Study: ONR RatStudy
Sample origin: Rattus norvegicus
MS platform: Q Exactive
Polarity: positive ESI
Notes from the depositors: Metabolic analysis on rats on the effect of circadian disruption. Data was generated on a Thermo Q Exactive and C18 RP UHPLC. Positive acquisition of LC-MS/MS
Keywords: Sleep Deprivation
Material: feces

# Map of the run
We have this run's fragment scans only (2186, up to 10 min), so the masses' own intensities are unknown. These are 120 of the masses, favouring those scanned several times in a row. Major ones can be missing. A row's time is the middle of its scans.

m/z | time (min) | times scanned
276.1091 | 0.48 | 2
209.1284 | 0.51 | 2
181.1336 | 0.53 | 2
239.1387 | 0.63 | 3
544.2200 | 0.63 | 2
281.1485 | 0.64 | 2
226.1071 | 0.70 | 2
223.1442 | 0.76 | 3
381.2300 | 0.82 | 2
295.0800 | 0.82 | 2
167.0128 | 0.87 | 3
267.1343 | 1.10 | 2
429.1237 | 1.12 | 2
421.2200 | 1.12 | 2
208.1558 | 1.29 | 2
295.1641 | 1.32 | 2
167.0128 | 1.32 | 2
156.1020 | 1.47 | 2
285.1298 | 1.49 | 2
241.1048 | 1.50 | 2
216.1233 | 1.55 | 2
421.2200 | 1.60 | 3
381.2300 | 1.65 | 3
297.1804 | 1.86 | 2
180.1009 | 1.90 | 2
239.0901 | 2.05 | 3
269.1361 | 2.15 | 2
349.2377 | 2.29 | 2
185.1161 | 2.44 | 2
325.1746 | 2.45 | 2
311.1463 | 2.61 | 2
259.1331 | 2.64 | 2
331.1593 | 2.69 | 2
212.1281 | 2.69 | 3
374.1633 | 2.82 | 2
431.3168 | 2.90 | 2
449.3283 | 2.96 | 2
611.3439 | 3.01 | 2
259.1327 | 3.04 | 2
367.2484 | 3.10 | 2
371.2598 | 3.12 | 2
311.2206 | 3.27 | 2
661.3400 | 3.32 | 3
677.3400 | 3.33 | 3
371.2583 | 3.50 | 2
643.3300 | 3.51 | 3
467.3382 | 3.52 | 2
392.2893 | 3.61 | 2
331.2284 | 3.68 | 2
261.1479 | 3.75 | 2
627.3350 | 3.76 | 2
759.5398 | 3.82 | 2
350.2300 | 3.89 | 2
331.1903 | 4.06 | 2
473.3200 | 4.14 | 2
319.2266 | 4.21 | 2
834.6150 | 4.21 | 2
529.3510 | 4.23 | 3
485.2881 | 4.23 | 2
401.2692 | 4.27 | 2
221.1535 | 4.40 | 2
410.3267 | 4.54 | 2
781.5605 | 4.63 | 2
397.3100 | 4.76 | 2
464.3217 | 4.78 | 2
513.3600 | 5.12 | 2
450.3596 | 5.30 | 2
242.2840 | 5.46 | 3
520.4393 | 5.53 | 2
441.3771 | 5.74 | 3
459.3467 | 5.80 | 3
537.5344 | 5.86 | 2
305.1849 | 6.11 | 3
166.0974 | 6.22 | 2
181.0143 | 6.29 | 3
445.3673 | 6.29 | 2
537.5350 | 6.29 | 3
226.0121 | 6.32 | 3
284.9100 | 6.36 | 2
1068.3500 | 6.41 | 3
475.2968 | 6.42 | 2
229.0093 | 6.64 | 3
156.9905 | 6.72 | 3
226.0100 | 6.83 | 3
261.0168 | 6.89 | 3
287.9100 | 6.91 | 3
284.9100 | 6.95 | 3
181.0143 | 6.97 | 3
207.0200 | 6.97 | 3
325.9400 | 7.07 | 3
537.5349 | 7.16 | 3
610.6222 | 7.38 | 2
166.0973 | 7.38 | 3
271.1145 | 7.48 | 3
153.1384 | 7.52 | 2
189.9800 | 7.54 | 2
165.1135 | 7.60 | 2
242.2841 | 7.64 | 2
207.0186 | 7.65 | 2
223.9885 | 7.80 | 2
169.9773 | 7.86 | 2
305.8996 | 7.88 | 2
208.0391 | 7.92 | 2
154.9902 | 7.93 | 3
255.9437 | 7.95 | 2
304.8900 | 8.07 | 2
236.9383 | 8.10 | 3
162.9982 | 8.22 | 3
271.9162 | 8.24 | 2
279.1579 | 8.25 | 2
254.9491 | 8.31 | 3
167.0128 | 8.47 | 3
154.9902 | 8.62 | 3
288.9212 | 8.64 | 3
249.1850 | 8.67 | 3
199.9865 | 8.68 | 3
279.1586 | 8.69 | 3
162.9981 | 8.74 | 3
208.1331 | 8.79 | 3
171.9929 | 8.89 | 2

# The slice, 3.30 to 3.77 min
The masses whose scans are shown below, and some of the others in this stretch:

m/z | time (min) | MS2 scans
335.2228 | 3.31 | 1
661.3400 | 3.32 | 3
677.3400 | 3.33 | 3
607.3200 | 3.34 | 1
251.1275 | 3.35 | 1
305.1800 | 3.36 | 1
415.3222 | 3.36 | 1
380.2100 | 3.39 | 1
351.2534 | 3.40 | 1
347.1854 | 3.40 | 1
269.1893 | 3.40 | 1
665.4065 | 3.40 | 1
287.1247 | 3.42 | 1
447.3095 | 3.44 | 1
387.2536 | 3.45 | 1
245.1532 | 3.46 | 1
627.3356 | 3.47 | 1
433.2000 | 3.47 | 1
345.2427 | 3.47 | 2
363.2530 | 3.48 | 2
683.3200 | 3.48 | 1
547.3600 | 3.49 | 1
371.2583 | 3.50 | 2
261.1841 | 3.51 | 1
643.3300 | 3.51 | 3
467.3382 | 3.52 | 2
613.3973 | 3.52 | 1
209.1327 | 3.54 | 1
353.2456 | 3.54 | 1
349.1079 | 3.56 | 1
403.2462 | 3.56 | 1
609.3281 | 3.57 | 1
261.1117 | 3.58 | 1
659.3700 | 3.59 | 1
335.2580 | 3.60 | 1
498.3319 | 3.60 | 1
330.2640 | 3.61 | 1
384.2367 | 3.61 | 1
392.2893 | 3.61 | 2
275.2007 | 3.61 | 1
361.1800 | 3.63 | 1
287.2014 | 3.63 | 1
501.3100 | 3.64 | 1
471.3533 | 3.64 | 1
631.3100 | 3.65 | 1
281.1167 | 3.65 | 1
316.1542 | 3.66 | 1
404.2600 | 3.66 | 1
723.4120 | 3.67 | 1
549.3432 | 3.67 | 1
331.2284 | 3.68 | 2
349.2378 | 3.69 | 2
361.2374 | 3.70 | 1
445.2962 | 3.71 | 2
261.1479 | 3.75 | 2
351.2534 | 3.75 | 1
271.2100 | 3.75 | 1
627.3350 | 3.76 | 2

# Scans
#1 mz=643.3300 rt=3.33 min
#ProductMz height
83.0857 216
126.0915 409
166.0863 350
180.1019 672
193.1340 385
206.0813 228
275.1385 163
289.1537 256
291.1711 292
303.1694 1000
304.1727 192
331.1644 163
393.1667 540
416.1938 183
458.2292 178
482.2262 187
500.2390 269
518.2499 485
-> C33H47N4O9+; most likely C33H46N4O9 as [M+H]+. No structure assigned. A better scan would help confirm this.
Peak formulas, by exact mass: 83.0857: C6H11+; 126.0915: C7H12NO+; 166.0863: C9H12NO2+; 180.1019: C10H14NO2+; 193.1340: C11H17N2O+; 206.0813: C11H12NO3+; 275.1385: C15H19N2O3+; 289.1537: C16H21N2O3+; 291.1711: C16H23N2O3+; 303.1694: C17H23N2O3+; 331.1644: C18H23N2O4+; 393.1667: C19H25N2O7+; 458.2292: C24H32N3O6+; 500.2390: C26H34N3O7+; 518.2499: C26H36N3O8+

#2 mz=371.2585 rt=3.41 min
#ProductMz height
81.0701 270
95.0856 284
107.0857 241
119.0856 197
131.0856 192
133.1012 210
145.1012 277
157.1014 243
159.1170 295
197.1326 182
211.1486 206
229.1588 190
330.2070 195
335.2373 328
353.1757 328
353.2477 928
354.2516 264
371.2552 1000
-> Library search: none. Formula: undetermined. Losses from the precursor: H2O to 353.2477, 2 H2O to 335.2373. Small ions: 159.1170 C12H15+, 157.1014 C12H13+, 145.1012 C11H13+, 131.0856 C10H11+, 119.0856 C9H11+, 107.0857 C8H11+, 95.0856 C7H11+, 81.0701 C6H9+.

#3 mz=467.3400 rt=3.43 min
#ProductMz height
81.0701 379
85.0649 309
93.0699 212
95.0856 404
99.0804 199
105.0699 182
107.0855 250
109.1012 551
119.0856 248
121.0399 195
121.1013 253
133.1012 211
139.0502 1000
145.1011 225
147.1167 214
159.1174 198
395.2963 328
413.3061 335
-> Best ion formula, uncertain: C27H47O6+.
Peak formulas, by exact mass: 81.0701: C6H9+; 85.0649: C5H9O+; 93.0699: C7H9+; 95.0856: C7H11+; 99.0804: C6H11O+; 105.0699: C8H9+; 107.0855: C8H11+; 109.1012: C8H13+; 119.0856: C9H11+; 145.1011: C11H13+; 147.1167: C11H15+; 159.1174: C12H15+; 395.2963: C27H39O2+; 413.3061: C27H41O3+ loss of 3 H2O

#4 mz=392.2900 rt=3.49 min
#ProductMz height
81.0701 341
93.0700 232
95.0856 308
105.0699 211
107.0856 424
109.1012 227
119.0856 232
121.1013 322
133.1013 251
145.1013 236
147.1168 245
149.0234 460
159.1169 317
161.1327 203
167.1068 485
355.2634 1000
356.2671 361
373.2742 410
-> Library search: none. Formula: undetermined. Small ions: 161.1327 C12H17+, 159.1169 C12H15+, 147.1168 C11H15+, 145.1013 C11H13+, 119.0856 C9H11+, 109.1012 C8H13+, 107.0856 C8H11+, 105.0699 C8H9+, 95.0856 C7H11+, 93.0700 C7H9+, 81.0701 C6H9+.

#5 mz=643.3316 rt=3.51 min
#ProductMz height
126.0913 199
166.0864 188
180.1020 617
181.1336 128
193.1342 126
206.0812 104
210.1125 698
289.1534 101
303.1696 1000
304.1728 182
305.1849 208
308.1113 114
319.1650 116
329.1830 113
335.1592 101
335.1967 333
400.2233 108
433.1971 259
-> C33H47N4O9+; most likely C33H46N4O9 as [M+H]+. No structure assigned. A better scan would help confirm this.
Peak formulas, by exact mass: 126.0913: C7H12NO+; 166.0864: C9H12NO2+; 180.1020: C10H14NO2+; 181.1336: C10H17N2O+; 193.1342: C11H17N2O+; 206.0812: C11H12NO3+; 210.1125: C11H16NO3+; 289.1534: C16H21N2O3+; 303.1696: C17H23N2O3+; 305.1849: C17H25N2O3+; 319.1650: C17H23N2O4+; 335.1592: C17H23N2O5+; 335.1967: C18H27N2O4+; 400.2233: C22H30N3O4+; 433.1971: C22H29N2O7+

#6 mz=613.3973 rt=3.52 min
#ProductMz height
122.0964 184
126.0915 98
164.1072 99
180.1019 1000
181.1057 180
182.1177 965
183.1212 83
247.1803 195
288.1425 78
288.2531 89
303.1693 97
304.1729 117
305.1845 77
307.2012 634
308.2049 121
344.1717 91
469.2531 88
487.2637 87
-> Possibly a dimer of the ion at 307.2012. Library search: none. Formula: undetermined. Small ions: 122.0964 C8H12N+.

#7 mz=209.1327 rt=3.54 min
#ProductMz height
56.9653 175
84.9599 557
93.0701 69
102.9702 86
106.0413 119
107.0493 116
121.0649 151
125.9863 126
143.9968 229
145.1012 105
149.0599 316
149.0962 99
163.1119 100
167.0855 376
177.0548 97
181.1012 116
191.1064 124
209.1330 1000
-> Likely calcium adduct ion: CaC10H21N2+.

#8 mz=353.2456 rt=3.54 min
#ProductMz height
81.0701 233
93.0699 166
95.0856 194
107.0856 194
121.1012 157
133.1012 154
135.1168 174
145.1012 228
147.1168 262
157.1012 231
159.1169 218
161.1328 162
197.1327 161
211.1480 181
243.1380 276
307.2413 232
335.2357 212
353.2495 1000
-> Ion formula C24H33O2+; adduct and structure open. A better scan would help confirm this.
Peak formulas, by exact mass: 81.0701: C6H9+; 93.0699: C7H9+; 95.0856: C7H11+; 107.0856: C8H11+; 135.1168: C10H15+; 145.1012: C11H13+; 147.1168: C11H15+; 157.1012: C12H13+; 159.1169: C12H15+; 161.1328: C12H17+; 197.1327: C15H17+; 211.1480: C16H19+; 243.1380: C16H19O2+; 307.2413: C23H31+ loss of CH2O2; 335.2357: C24H31O+ loss of H2O; 353.2495: precursor

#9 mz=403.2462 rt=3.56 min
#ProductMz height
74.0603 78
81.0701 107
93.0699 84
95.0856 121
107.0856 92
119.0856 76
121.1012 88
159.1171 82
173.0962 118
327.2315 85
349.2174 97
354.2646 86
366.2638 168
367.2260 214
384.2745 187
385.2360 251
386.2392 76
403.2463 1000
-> C24H35O5+; most likely C24H34O5 as [M+H]+. No structure assigned.
Peak formulas, by exact mass: 81.0701: C6H9+; 93.0699: C7H9+; 95.0856: C7H11+; 107.0856: C8H11+; 119.0856: C9H11+; 159.1171: C12H15+; 173.0962: C12H13O+; 327.2315: C22H31O2+ loss of C2H4O3; 349.2174: C24H29O2+ loss of 3 H2O; 367.2260: C24H31O3+ loss of 2 H2O; 385.2360: C24H33O4+ loss of H2O; 403.2463: precursor

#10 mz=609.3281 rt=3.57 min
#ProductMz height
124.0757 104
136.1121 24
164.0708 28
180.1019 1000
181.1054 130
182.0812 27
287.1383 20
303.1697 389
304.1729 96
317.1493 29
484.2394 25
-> Best ion formula, uncertain: C33H45N4O7+.
Peak formulas, by exact mass: 124.0757: C7H10NO+; 180.1019: C10H14NO2+; 303.1697: C17H23N2O3+

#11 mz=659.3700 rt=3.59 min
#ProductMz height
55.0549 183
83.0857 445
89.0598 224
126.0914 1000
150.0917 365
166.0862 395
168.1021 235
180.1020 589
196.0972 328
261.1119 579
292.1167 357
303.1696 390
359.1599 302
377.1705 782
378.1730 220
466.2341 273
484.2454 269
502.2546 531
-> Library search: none. Formula: undetermined. Small ions: 89.0598 C4H9O2+, 83.0857 C6H11+, 55.0549 C4H7+. Often a marker: 89.0598 (polyethylene glycol unit); isomers are possible.

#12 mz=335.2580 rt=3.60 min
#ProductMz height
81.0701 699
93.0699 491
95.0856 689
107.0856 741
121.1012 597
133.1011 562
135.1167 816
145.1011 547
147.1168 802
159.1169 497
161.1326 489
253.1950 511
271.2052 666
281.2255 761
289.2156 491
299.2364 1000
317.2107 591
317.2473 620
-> Tentatively 11-Keto-pregnanediol, CC(O)C1CCC2C3CCC4CC(O)CCC4(C)C3C(=O)CC12C or a related isomer (C21H34O3, [M+H]+).
Peak formulas, by exact mass: 81.0701: C6H9+; 93.0699: C7H9+; 95.0856: C7H11+; 107.0856: C8H11+; 135.1167: C10H15+; 145.1011: C11H13+; 147.1168: C11H15+; 159.1169: C12H15+; 161.1326: C12H17+; 253.1950: C19H25+; 271.2052: C19H27O+; 281.2255: C21H29+ loss of 3 H2O; 289.2156: C19H29O2+ loss of C2H6O; 299.2364: C21H31O+ loss of 2 H2O; 317.2473: C21H33O2+ loss of H2O
Candidates for C21H34O3 [M+H]+, with the chance of each: 0.10 11-Keto-pregnanediol, CC(O)C1CCC2C3CCC4CC(O)CCC4(C)C3C(=O)CC12C; 0.90 something else

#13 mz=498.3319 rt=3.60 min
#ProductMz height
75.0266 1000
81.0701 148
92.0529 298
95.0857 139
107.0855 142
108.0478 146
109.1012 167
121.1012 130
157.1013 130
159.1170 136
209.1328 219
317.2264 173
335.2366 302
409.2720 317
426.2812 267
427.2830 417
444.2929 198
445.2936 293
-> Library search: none. Formula: undetermined. Small ions: 159.1170 C12H15+, 157.1013 C12H13+, 109.1012 C8H13+, 107.0855 C8H11+, 95.0857 C7H11+, 81.0701 C6H9+.

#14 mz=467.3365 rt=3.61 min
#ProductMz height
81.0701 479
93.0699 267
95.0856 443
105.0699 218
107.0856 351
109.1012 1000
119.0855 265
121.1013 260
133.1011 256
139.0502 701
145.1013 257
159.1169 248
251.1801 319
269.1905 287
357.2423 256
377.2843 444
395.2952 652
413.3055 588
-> Best ion formula, uncertain: C27H47O6+.
Peak formulas, by exact mass: 81.0701: C6H9+; 93.0699: C7H9+; 95.0856: C7H11+; 105.0699: C8H9+; 107.0856: C8H11+; 109.1012: C8H13+; 119.0855: C9H11+; 145.1013: C11H13+; 159.1169: C12H15+; 251.1801: C19H23+; 377.2843: C27H37O+; 395.2952: C27H39O2+; 413.3055: C27H41O3+ loss of 3 H2O

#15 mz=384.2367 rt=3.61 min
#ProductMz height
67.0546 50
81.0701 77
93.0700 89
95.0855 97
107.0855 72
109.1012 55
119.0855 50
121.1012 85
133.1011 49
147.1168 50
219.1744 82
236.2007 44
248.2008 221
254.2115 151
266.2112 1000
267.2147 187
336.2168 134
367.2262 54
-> Best ion formula, uncertain: C20H34NO6+.
Peak formulas, by exact mass: 67.0546: C5H7+; 81.0701: C6H9+; 93.0700: C7H9+; 95.0855: C7H11+; 107.0855: C8H11+; 109.1012: C8H13+; 119.0855: C9H11+; 147.1168: C11H15+; 219.1744: C15H23O+; 236.2007: C15H26NO+; 248.2008: C16H26NO+; 254.2115: C15H28NO2+; 266.2112: C16H28NO2+; 336.2168: C19H30NO4+ loss of CH4O2

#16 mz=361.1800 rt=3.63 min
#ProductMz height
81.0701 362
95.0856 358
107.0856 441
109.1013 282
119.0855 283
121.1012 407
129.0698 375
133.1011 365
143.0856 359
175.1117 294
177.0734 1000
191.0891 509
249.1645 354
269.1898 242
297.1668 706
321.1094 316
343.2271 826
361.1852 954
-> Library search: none. Formula: undetermined. Small ions: 143.0856 C11H11+, 129.0698 C10H9+, 119.0855 C9H11+, 109.1013 C8H13+, 107.0856 C8H11+, 95.0856 C7H11+, 81.0701 C6H9+.

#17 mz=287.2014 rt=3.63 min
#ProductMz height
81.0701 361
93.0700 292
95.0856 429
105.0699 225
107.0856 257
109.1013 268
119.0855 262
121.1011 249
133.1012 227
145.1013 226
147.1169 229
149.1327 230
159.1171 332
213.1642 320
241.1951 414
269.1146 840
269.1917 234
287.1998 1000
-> Ion formula C19H27O2+; adduct and structure open.
Peak formulas, by exact mass: 81.0701: C6H9+; 93.0700: C7H9+; 95.0856: C7H11+; 105.0699: C8H9+; 107.0856: C8H11+; 109.1013: C8H13+; 119.0855: C9H11+; 145.1013: C11H13+; 147.1169: C11H15+; 149.1327: C11H17+; 159.1171: C12H15+; 213.1642: C16H21+ loss of C3H6O2; 241.1951: C18H25+ loss of CH2O2; 269.1917: C19H25O+ loss of H2O; 287.1998: precursor

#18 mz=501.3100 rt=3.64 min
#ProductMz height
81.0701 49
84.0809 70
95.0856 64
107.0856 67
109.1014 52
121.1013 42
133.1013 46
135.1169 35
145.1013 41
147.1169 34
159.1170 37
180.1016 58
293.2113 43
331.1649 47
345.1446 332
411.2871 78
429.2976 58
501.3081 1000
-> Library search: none. Formula: undetermined. Small ions: 159.1170 C12H15+, 147.1169 C11H15+, 145.1013 C11H13+, 135.1169 C10H15+, 109.1014 C8H13+, 107.0856 C8H11+, 95.0856 C7H11+, 84.0809 C5H10N+, 81.0701 C6H9+. Often a marker: 84.0809 (lysine or pipecolate immonium); isomers are possible.

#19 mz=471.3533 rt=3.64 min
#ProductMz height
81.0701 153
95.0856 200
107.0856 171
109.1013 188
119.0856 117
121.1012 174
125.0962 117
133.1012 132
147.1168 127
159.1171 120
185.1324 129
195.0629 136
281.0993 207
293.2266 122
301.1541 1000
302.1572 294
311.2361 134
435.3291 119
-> Best ion formula, uncertain: C24H47N4O5+. The call may need more than this one scan.
Peak formulas, by exact mass: 81.0701: C6H9+; 95.0856: C7H11+; 107.0856: C8H11+; 109.1013: C8H13+; 119.0856: C9H11+; 125.0962: C8H13O+; 147.1168: C11H15+; 159.1171: C12H15+; 185.1324: C14H17+; 195.0629: C8H9N3O3+•; 293.2266: C22H29+; 311.2361: C22H31O+
Candidates for C24H46N4O5 [M+H]+, with the chance of each: 0.33 NCCCCCCNC(=O)CCCCC(=O)NCCCCCCNC(=O)CCCCC(=O)O; 0.67 something else

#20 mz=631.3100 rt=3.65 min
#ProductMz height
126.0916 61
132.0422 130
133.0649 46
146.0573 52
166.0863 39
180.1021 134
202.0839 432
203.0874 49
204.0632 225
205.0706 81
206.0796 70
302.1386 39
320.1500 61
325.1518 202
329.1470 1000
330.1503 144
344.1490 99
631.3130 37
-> Best ion formula, uncertain: C33H44N4NaO7+.
Peak formulas, by exact mass: 126.0916: C7H12NO+; 132.0422: C6H7NNaO+; 133.0649: C9H9O+; 146.0573: C7H9NNaO+; 180.1021: C10H14NO2+; 202.0839: C10H13NNaO2+; 204.0632: C9H11NNaO3+; 206.0796: C9H13NNaO3+; 320.1500: C17H22NO5+; 631.3130: precursor
Candidates for C33H44N4O7 [M+Na]+, with the chance of each: 0.25 CCC1=C(C)C(Cc2[nH]c(Cc3[nH]c(CC4NC(=O)C(C)=C4CCO)c(C)c3CCC(=O)O)c(CCC(=O)O)c2C)NC1=O; 0.75 something else

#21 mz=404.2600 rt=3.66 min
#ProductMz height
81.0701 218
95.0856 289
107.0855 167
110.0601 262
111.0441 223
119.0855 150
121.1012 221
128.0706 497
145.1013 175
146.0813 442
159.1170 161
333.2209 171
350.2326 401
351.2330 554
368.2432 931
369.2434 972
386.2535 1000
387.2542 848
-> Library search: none. Formula: undetermined. Small ions: 159.1170 C12H15+, 146.0813 C6H12NO3+, 145.1013 C11H13+, 119.0855 C9H11+, 107.0855 C8H11+, 95.0856 C7H11+, 81.0701 C6H9+.

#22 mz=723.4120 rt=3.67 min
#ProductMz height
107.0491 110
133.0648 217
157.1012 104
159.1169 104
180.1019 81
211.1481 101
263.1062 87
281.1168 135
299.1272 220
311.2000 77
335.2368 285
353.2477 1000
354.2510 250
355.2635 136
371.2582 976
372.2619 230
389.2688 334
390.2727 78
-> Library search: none. Formula: undetermined. Small ions: 159.1169 C12H15+, 157.1012 C12H13+.

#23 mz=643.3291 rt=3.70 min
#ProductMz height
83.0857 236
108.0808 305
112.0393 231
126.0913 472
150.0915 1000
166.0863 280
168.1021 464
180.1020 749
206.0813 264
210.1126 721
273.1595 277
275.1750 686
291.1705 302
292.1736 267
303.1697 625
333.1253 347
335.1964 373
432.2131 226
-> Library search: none. Formula: undetermined. Small ions: 112.0393 C5H6NO2+, 108.0808 C7H10N+, 83.0857 C6H11+.

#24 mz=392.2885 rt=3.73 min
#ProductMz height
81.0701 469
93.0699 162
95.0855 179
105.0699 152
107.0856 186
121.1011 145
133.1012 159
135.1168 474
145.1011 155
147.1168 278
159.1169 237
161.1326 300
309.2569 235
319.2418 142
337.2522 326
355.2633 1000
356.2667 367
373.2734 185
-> Best ion formula, uncertain: C24H39O4+. Likely class: Steroids and steroid derivatives. What was isolated is the M+1 isotope of that ion.

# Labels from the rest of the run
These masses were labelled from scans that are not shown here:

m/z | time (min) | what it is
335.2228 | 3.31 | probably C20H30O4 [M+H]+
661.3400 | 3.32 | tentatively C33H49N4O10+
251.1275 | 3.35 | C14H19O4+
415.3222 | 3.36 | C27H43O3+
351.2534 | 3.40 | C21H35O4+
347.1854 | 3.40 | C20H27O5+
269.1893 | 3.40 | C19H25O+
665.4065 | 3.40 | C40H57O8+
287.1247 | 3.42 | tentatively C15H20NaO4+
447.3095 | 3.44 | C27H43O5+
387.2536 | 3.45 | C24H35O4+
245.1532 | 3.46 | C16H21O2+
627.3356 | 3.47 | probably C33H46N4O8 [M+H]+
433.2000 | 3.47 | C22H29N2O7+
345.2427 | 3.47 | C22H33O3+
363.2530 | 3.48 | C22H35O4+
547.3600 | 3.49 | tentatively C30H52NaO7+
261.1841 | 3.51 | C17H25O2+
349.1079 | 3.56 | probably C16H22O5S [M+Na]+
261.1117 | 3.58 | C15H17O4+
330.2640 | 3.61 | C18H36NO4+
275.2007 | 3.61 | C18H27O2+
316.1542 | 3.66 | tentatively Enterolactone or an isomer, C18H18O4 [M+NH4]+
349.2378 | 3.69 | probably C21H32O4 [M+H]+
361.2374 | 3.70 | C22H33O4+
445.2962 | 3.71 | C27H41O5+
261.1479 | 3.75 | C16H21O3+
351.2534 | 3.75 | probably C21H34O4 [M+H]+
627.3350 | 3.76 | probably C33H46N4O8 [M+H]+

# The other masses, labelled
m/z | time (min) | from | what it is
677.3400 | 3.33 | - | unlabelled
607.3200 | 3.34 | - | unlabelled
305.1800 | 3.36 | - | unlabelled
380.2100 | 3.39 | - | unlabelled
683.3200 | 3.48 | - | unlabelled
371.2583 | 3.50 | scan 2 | unlabelled
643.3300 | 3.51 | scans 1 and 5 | probably C33H46N4O9 [M+H]+
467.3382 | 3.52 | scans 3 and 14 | tentatively C27H47O6+
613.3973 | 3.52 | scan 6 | unlabelled
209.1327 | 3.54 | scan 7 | probably a calcium adduct ion
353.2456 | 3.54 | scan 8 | probably C24H33O2+
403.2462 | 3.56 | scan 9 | probably C24H34O5 [M+H]+
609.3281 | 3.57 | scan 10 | tentatively C33H45N4O7+
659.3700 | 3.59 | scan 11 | unlabelled
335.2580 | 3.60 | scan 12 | tentatively 11-Keto-pregnanediol or an isomer, C21H34O3 [M+H]+
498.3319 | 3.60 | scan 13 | unlabelled
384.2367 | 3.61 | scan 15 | tentatively C20H34NO6+
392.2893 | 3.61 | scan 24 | perhaps an isotope peak of C24H39O4+
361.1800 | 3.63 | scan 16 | unlabelled
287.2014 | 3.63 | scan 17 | C19H27O2+
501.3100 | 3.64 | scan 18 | unlabelled
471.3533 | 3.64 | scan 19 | tentatively C24H47N4O5+
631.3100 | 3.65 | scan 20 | tentatively C33H44N4NaO7+
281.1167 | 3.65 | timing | probably [M+H-H2O]+ of the molecule that gives 316.1542 (tentatively Enterolactone or an isomer)
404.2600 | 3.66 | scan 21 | unlabelled
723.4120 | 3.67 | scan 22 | unlabelled
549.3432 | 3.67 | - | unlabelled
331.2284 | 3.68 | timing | probably [M+H-H2O]+ of the molecule that gives 349.2378 (C21H32O4)
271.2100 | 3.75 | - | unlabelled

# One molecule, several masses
- At 3.66 min, 2 masses probably come from one molecule, tentatively Enterolactone or an isomer (C18H18O4): 316.1542 [M+NH4]+ and 281.1167 [M+H-H2O]+.
- At 3.69 min, 2 masses probably come from one molecule, C21H32O4: 349.2378 [M+H]+ and 331.2284 [M+H-H2O]+.